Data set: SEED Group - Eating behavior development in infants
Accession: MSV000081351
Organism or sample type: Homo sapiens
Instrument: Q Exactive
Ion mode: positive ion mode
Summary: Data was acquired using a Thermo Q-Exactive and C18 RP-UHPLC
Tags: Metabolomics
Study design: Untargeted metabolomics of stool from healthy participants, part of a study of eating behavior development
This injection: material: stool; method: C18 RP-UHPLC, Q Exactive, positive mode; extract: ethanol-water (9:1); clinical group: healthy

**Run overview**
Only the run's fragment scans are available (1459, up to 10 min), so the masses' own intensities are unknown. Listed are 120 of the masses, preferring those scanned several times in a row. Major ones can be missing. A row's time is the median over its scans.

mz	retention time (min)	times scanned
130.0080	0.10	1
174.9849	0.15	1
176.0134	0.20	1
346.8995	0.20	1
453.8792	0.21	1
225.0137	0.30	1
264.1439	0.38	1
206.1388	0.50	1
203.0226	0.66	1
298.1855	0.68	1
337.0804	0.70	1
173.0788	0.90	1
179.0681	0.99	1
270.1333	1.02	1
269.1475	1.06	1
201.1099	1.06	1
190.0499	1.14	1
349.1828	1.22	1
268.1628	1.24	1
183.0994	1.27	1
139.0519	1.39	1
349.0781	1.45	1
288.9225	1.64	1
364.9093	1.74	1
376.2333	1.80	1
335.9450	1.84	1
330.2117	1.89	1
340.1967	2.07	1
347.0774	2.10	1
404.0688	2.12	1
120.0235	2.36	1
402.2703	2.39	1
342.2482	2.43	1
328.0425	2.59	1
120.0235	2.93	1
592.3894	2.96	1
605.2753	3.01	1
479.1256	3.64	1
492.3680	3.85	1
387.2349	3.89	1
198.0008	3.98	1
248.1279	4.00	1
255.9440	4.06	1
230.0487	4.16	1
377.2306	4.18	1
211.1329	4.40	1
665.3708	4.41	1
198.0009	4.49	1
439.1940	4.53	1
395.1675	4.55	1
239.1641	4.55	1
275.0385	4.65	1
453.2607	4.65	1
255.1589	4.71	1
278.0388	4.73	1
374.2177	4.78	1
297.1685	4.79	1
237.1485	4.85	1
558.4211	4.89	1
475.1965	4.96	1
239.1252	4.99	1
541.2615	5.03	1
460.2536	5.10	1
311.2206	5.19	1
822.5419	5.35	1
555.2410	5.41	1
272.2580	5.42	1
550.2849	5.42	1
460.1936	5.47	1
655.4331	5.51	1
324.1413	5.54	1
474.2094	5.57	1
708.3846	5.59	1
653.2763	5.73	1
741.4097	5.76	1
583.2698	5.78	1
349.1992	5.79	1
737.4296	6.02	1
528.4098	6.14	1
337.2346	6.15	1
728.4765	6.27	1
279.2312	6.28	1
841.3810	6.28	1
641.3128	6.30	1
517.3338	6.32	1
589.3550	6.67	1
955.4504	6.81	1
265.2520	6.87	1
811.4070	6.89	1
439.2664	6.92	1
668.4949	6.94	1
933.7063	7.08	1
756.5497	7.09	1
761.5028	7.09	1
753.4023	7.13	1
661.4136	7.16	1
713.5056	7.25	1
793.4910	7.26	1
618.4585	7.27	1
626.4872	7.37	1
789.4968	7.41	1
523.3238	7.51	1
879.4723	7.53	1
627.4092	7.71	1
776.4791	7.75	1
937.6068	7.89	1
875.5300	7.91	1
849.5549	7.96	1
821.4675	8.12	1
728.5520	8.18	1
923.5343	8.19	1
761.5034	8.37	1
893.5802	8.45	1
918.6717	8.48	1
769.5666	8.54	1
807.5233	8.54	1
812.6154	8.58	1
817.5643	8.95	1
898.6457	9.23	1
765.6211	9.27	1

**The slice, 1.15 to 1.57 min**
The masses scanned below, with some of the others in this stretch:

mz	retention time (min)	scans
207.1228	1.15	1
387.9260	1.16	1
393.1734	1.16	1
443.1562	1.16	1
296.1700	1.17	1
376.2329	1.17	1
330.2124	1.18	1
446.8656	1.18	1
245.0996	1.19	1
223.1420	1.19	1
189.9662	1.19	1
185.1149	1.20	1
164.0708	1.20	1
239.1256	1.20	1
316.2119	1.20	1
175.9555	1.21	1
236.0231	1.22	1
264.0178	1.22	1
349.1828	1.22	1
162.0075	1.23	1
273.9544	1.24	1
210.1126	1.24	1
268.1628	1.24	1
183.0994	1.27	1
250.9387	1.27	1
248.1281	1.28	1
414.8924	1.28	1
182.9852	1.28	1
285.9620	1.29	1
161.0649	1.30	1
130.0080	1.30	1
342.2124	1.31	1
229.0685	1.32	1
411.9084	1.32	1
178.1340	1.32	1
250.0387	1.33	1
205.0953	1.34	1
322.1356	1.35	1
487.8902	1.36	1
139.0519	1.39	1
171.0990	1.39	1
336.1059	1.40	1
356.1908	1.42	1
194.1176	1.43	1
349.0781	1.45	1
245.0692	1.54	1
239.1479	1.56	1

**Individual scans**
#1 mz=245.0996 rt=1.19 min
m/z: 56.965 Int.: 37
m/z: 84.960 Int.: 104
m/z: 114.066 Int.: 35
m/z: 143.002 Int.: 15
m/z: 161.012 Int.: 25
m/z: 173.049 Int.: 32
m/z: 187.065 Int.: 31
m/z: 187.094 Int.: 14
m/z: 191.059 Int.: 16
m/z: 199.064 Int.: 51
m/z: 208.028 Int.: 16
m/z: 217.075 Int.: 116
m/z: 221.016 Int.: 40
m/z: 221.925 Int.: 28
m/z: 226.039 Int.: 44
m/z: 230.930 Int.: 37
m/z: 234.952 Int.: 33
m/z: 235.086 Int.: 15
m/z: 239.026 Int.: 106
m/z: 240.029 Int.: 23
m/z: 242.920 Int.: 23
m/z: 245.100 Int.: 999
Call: Best ion formula, uncertain: C9H18NaO6+. This ion alone may not settle the call.

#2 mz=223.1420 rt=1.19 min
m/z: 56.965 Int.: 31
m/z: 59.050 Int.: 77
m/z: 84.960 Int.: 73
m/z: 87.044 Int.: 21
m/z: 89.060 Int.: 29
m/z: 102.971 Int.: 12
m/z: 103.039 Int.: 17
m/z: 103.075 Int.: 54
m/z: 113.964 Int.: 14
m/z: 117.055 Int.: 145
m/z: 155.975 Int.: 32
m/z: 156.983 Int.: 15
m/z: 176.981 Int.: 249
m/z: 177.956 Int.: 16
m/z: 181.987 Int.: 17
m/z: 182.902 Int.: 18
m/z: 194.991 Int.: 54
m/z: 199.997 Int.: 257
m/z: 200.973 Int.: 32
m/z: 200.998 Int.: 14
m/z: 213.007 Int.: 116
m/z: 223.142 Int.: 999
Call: Ion formula C10H20N2NaO2+; adduct and structure open. This ion alone may not settle the call.

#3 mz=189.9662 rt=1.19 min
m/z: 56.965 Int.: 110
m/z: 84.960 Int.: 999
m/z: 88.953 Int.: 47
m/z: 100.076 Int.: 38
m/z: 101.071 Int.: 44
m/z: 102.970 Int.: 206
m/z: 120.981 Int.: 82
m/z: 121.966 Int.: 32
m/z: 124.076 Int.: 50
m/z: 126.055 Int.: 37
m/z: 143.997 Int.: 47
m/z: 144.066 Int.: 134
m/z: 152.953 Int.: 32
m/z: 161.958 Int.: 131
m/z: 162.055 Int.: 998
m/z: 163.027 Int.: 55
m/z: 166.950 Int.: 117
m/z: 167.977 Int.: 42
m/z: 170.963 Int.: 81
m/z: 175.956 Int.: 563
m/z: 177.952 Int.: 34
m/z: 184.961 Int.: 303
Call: Likely inorganic or metal-containing ion. (p = 0.80)

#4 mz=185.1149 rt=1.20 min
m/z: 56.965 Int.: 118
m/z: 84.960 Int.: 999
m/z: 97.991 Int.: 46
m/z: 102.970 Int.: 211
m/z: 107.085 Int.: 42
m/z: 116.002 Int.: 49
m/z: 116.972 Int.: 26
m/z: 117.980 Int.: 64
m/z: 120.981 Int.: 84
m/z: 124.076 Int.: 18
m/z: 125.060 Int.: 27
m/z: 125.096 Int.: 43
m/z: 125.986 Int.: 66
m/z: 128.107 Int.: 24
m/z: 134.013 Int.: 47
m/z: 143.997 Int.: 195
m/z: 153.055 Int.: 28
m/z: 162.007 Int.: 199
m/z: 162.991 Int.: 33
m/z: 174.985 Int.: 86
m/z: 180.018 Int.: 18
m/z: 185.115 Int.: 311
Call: Best ion formula, uncertain: C8H18NaO3+. This ion alone may not settle the call. Some main peaks are unassigned, so the spectrum may be mixed.

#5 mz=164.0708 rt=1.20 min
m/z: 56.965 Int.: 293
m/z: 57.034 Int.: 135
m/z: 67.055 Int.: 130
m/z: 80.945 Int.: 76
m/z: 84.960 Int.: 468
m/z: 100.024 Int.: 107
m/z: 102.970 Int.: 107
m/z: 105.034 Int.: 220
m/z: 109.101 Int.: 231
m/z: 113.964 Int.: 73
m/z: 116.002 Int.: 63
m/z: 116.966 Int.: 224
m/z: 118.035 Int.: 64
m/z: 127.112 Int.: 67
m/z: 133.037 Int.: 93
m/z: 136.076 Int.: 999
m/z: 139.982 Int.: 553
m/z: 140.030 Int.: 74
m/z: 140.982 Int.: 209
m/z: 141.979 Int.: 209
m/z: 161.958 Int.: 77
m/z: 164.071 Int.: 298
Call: Ion formula C9H10NO2+; adduct and structure open. This scan alone may not settle the call. Some main peaks are unassigned, so the spectrum may be mixed.

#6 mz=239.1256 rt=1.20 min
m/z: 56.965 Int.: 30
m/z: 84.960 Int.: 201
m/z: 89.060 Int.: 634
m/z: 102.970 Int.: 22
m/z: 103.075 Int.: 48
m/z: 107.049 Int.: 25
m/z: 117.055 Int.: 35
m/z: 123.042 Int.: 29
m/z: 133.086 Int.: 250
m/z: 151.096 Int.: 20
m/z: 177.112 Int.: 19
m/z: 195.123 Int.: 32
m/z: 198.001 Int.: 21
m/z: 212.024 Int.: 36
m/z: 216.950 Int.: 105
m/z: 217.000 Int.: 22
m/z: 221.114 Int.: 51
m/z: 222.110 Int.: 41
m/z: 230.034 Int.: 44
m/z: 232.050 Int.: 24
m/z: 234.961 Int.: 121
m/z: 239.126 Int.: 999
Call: Small ions: 117.055 C5H9O3+, 103.075 C5H11O2+, 89.060 C4H9O2+. Often a marker: 89.060 (polyethylene glycol unit); isomers are possible.

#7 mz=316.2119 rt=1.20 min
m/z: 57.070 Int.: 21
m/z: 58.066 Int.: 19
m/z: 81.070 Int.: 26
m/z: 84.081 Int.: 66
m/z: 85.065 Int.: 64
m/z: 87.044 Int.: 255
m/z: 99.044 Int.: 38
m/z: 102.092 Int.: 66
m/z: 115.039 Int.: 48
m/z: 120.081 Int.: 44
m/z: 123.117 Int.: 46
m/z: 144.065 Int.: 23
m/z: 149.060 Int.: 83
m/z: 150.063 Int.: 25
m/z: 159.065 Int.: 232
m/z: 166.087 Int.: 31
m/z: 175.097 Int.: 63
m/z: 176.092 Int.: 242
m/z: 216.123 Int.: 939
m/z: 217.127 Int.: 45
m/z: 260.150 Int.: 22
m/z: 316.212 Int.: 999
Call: Tentatively COC(=O)CCC(=O)OCCN1C(C)(C)CC(O)CC1(C)C (C16H29NO5, [M+H]+). (p = 0.63).
Candidates for C16H29NO5 [M+H]+, with the chance of each: 63% COC(=O)CCC(=O)OCCN1C(C)(C)CC(O)CC1(C)C; 6% C=C(CC(=O)OC)OOCCN1C(C)(C)CC(O)CC1(C)C; 3% COC(=O)CCC(=O)OCCN1C(C)(C)CCC(O)C1(C)C; 28% none of these
Assigned peaks: 84.081 C5H10N+; 85.065 C5H9O+; 87.044 C4H7O2+; 99.044 C5H7O2+; 102.092 C5H12NO+; 115.039 C5H7O3+; 120.081 C8H10N+; 123.117 C9H15+; 149.060 C9H9O2+; 159.065 C7H11O4+; 175.097 C8H15O4+; 176.092 C7H14NO4+; 216.123 C10H18NO4+; 316.212 C16H30NO5+ precursor

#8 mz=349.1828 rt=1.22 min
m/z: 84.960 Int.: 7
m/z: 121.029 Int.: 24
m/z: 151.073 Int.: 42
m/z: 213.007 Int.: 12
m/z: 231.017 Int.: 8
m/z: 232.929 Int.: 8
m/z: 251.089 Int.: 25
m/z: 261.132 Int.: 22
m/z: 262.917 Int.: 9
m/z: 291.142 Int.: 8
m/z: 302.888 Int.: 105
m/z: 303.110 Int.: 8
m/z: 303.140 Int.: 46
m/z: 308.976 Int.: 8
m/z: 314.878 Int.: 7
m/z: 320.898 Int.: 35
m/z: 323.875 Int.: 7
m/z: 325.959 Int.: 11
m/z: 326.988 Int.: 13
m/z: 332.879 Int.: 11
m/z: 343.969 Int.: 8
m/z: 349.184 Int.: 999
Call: Best ion formula, uncertain: C14H30NaO8+. This scan alone may not settle the call.

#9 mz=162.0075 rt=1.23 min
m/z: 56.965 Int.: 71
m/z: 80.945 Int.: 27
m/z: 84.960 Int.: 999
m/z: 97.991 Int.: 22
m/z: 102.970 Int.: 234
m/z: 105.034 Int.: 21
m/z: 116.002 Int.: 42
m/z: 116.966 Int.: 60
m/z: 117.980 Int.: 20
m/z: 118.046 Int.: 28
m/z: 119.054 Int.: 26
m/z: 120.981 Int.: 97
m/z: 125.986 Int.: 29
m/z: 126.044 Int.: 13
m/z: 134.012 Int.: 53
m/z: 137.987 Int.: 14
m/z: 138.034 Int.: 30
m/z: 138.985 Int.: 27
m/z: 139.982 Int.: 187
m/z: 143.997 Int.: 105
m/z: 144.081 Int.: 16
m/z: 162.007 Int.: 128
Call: Likely metal adduct ion. (p = 0.64)

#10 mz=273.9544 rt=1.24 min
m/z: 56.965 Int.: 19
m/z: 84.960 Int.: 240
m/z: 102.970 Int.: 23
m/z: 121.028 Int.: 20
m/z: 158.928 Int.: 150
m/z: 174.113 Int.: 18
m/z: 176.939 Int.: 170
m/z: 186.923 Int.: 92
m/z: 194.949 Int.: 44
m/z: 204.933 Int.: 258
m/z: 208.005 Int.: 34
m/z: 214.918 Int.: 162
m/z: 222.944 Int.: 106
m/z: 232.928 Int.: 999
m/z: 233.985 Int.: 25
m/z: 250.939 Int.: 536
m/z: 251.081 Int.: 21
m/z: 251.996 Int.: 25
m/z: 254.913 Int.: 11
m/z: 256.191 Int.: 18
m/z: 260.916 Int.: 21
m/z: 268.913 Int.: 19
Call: Likely inorganic or metal-containing ion. (p = 0.80)

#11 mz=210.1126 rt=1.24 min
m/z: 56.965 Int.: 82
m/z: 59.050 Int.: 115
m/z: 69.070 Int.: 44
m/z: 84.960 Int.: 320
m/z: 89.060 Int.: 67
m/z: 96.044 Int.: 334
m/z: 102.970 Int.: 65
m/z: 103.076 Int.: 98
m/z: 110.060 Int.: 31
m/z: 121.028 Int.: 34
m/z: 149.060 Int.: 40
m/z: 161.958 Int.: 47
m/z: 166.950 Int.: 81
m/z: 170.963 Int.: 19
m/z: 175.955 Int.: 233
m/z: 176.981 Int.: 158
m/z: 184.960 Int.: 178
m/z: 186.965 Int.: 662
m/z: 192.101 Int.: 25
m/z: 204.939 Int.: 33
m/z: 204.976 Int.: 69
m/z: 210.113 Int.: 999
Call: Likely formula C11H15NO3 ([M+H]+, ion C11H16NO3+). Some main peaks are unassigned, so the spectrum may be mixed.

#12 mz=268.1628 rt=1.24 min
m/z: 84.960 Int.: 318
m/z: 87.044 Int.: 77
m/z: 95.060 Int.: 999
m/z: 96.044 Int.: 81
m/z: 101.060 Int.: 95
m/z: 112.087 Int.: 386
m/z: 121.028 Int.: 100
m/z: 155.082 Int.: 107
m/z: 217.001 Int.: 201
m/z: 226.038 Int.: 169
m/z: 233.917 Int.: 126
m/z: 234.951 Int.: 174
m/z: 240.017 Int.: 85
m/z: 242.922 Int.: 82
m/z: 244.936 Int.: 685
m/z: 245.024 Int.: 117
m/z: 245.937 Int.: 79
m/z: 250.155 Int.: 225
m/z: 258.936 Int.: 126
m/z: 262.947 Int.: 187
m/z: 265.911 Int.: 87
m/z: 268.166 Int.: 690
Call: Small ions: 87.044 C4H7O2+.

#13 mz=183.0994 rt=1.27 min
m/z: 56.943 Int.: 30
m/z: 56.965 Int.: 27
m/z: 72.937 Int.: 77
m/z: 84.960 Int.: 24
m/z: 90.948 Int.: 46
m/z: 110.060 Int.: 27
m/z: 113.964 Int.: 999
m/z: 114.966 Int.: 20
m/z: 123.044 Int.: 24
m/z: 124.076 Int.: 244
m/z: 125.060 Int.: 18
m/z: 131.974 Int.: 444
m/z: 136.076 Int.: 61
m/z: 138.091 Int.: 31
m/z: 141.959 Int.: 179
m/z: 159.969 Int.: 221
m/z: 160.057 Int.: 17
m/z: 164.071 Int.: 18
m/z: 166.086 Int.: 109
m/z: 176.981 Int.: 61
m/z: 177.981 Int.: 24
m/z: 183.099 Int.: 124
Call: Best ion formula, uncertain: C6H11N6O+. This scan alone may not settle the call. Some main peaks are unassigned, so the spectrum may be mixed.

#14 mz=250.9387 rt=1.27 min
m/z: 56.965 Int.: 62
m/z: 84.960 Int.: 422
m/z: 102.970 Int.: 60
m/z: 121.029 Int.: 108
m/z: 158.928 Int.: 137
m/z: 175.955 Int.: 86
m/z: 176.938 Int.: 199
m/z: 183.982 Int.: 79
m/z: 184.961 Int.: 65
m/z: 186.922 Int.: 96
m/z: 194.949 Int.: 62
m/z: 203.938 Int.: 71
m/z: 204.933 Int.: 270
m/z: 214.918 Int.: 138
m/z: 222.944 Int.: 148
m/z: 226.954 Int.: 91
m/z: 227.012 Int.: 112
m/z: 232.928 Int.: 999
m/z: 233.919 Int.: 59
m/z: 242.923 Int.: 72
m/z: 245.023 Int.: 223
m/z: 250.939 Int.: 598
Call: Likely inorganic or metal-containing ion. (p = 0.80)

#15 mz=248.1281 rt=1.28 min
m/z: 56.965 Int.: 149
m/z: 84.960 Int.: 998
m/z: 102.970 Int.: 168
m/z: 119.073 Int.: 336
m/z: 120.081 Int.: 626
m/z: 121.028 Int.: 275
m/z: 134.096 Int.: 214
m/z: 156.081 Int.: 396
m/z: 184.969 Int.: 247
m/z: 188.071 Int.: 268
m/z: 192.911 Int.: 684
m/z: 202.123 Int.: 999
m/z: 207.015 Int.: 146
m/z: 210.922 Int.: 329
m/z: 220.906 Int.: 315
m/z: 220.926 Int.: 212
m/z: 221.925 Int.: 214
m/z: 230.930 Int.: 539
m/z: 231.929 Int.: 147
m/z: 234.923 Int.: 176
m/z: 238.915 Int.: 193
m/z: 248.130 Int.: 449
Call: Likely formula C14H17NO3 ([M+H]+, ion C14H18NO3+). Some main peaks are unassigned, so the spectrum may be mixed.

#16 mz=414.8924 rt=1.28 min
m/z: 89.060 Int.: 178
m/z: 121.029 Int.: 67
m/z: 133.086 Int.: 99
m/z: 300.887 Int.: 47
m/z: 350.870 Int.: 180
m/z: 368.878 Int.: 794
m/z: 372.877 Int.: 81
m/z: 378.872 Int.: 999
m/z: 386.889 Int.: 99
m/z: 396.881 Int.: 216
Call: Likely inorganic or metal-containing ion. (p = 0.80)

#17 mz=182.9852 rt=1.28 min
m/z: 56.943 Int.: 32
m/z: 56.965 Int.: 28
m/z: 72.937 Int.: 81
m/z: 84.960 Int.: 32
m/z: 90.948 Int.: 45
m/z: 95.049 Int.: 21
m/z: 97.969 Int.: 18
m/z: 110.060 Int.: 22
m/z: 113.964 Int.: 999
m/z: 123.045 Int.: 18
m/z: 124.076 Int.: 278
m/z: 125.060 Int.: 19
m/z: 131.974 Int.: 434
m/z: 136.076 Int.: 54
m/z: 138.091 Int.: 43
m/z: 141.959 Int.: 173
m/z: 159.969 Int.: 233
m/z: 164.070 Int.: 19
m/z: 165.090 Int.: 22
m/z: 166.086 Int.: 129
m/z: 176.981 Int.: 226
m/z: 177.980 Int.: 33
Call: Likely inorganic or metal-containing ion. (p = 0.80)

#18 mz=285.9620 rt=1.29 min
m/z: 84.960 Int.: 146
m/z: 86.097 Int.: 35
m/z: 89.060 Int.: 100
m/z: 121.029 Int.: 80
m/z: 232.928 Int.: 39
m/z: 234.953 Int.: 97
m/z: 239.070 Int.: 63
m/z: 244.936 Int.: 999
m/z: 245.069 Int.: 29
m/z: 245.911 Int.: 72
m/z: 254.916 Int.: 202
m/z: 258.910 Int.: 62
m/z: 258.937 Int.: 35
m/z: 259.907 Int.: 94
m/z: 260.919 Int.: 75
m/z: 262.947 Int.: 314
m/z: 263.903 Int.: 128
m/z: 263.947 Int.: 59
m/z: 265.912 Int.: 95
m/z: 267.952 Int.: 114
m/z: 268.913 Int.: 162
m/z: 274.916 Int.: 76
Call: Likely inorganic or metal-containing ion. (p = 0.80)

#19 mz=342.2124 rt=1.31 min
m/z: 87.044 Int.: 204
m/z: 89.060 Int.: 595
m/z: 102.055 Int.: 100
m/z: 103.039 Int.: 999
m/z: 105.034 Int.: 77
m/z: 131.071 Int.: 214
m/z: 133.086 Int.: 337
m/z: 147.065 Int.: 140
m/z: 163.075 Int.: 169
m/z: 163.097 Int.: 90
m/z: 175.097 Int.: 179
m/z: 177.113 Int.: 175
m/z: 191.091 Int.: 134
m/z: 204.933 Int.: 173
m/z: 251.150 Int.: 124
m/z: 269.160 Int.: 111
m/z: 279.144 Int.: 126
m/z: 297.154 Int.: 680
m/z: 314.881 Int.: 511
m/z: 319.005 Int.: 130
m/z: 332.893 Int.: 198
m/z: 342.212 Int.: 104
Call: Tentatively CCOC(=O)COCCOCCOCCOCCOCCO or a related isomer (C14H28O8, [M+NH4]+). (p = 0.50).
Candidates for C14H28O8 [M+NH4]+, with the chance of each: 42% CCOC(=O)COCCOCCOCCOCCOCCO; 58% none of these
Assigned peaks: 87.044 C4H7O2+; 89.060 C4H9O2+; 103.039 C4H7O3+; 105.034 C7H5O+; 131.071 C6H11O3+; 147.065 C6H11O4+; 163.075 C10H11O2+; 163.097 C7H15O4+; 175.097 C8H15O4+; 177.113 C8H17O4+; 251.150 C11H23O6+ loss of C3H9NO2; 269.160 C11H25O7+ loss of C3H7NO; 279.144 C12H23O7+; 297.154 C12H25O8+ loss of C2H7N; 342.212 C14H32NO8+ precursor

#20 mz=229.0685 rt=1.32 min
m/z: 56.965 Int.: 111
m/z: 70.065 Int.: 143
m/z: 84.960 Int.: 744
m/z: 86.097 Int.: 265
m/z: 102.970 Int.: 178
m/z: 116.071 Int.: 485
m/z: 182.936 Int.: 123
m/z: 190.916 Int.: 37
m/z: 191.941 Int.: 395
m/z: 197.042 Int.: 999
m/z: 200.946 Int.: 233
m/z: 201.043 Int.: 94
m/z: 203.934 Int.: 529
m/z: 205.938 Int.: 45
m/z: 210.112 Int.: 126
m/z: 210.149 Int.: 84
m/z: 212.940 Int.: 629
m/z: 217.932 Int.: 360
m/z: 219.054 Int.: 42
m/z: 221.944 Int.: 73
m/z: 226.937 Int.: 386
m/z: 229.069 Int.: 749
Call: Mass differences fit CH4O to 197.042. Small ions: 70.065 C4H8N+.

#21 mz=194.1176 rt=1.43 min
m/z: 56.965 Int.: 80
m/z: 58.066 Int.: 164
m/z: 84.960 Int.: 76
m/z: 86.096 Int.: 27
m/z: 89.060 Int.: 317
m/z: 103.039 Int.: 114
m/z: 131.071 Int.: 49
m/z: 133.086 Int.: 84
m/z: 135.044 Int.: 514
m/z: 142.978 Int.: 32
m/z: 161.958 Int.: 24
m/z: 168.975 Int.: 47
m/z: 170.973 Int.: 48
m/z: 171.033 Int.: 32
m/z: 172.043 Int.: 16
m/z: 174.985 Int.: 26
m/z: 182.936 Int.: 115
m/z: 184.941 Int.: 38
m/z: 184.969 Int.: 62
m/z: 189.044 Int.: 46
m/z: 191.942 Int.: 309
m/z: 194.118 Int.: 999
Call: Ion formula C11H16NO2+; adduct and structure open. (p = 0.99).
Candidates for C11H16NO2 [M]+, with the chance of each: 27% (4-carboxyphenyl)methyl-trimethylazanium, C[N+](C)(C)Cc1ccc(C(=O)O)cc1; 73% none of these
Assigned peaks: 58.066 C3H8N+; 86.096 C5H12N+; 135.044 C8H7O2+ loss of C3H9N; 194.118 C11H16NO2+ precursor

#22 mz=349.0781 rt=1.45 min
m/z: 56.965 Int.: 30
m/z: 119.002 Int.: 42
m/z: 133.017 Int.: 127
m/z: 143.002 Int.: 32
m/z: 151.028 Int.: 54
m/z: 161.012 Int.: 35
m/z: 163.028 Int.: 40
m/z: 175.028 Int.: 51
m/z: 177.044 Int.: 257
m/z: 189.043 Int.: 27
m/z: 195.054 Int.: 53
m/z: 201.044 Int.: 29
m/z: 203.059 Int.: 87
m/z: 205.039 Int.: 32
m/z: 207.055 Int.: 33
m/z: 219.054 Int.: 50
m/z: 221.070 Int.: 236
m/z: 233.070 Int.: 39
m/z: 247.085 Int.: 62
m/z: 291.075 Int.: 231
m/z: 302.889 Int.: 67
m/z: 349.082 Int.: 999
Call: Reads as calcium adduct ion (CaC12H21O9+). (p = 0.79)

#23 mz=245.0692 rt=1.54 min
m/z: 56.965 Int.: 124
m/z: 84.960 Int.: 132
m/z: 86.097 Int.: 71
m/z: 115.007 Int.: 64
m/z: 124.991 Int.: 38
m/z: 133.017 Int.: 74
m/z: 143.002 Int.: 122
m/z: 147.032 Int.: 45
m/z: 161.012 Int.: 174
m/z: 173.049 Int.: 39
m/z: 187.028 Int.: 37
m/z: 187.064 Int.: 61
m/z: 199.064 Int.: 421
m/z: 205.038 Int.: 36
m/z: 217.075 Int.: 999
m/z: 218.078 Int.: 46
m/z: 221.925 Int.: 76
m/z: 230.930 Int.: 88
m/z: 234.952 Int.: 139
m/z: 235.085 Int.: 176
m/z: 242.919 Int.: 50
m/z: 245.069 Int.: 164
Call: Mass differences fit CO to 217.075, CH2O2 to 199.064. Small ions: 86.097 C5H12N+. Tentative formulas, best first: C8H13N4O3S+ 0.48.

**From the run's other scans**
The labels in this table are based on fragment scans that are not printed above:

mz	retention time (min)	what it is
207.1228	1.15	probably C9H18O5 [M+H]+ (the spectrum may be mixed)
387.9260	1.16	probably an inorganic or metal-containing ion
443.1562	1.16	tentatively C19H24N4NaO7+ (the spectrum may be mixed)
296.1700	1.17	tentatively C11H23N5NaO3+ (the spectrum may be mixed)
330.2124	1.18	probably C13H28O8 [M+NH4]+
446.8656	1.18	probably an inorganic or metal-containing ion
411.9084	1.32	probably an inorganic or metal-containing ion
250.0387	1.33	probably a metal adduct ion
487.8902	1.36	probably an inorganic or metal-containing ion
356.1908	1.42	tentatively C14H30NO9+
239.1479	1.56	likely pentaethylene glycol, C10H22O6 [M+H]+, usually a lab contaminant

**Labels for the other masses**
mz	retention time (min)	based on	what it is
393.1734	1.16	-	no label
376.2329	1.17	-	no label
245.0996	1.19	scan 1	tentatively C9H18NaO6+
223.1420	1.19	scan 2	probably C10H20N2NaO2+
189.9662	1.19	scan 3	probably an inorganic or metal-containing ion
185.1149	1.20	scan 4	tentatively C8H18NaO3+ (the spectrum may be mixed)
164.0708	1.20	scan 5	probably C9H10NO2+ (the spectrum may be mixed)
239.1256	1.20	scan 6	no label
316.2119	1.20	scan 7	tentatively COC(=O)CCC(=O)OCCN1C(C)(C)CC(O)CC1(C)C, C16H29NO5 [M+H]+, usually a lab contaminant
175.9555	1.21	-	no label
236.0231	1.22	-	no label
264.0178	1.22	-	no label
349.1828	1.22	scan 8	tentatively C14H30NaO8+
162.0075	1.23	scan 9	probably a metal adduct ion
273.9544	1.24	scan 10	probably an inorganic or metal-containing ion
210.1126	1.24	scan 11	probably C11H15NO3 [M+H]+ (the spectrum may be mixed)
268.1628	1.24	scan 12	no label
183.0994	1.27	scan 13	tentatively C6H11N6O+ (the spectrum may be mixed)
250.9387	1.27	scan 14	probably an inorganic or metal-containing ion
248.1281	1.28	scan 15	probably C14H17NO3 [M+H]+ (the spectrum may be mixed)
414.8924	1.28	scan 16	probably an inorganic or metal-containing ion
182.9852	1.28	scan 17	probably an inorganic or metal-containing ion
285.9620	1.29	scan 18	probably an inorganic or metal-containing ion
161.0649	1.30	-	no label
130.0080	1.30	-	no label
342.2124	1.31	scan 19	tentatively CCOC(=O)COCCOCCOCCOCCOCCO or an isomer, C14H28O8 [M+NH4]+, usually a lab contaminant
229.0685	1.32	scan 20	no label
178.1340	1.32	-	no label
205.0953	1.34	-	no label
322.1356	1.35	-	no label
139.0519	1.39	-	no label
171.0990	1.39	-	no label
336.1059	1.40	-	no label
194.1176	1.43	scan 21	C11H16NO2+
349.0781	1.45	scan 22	probably a calcium adduct ion
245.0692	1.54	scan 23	no label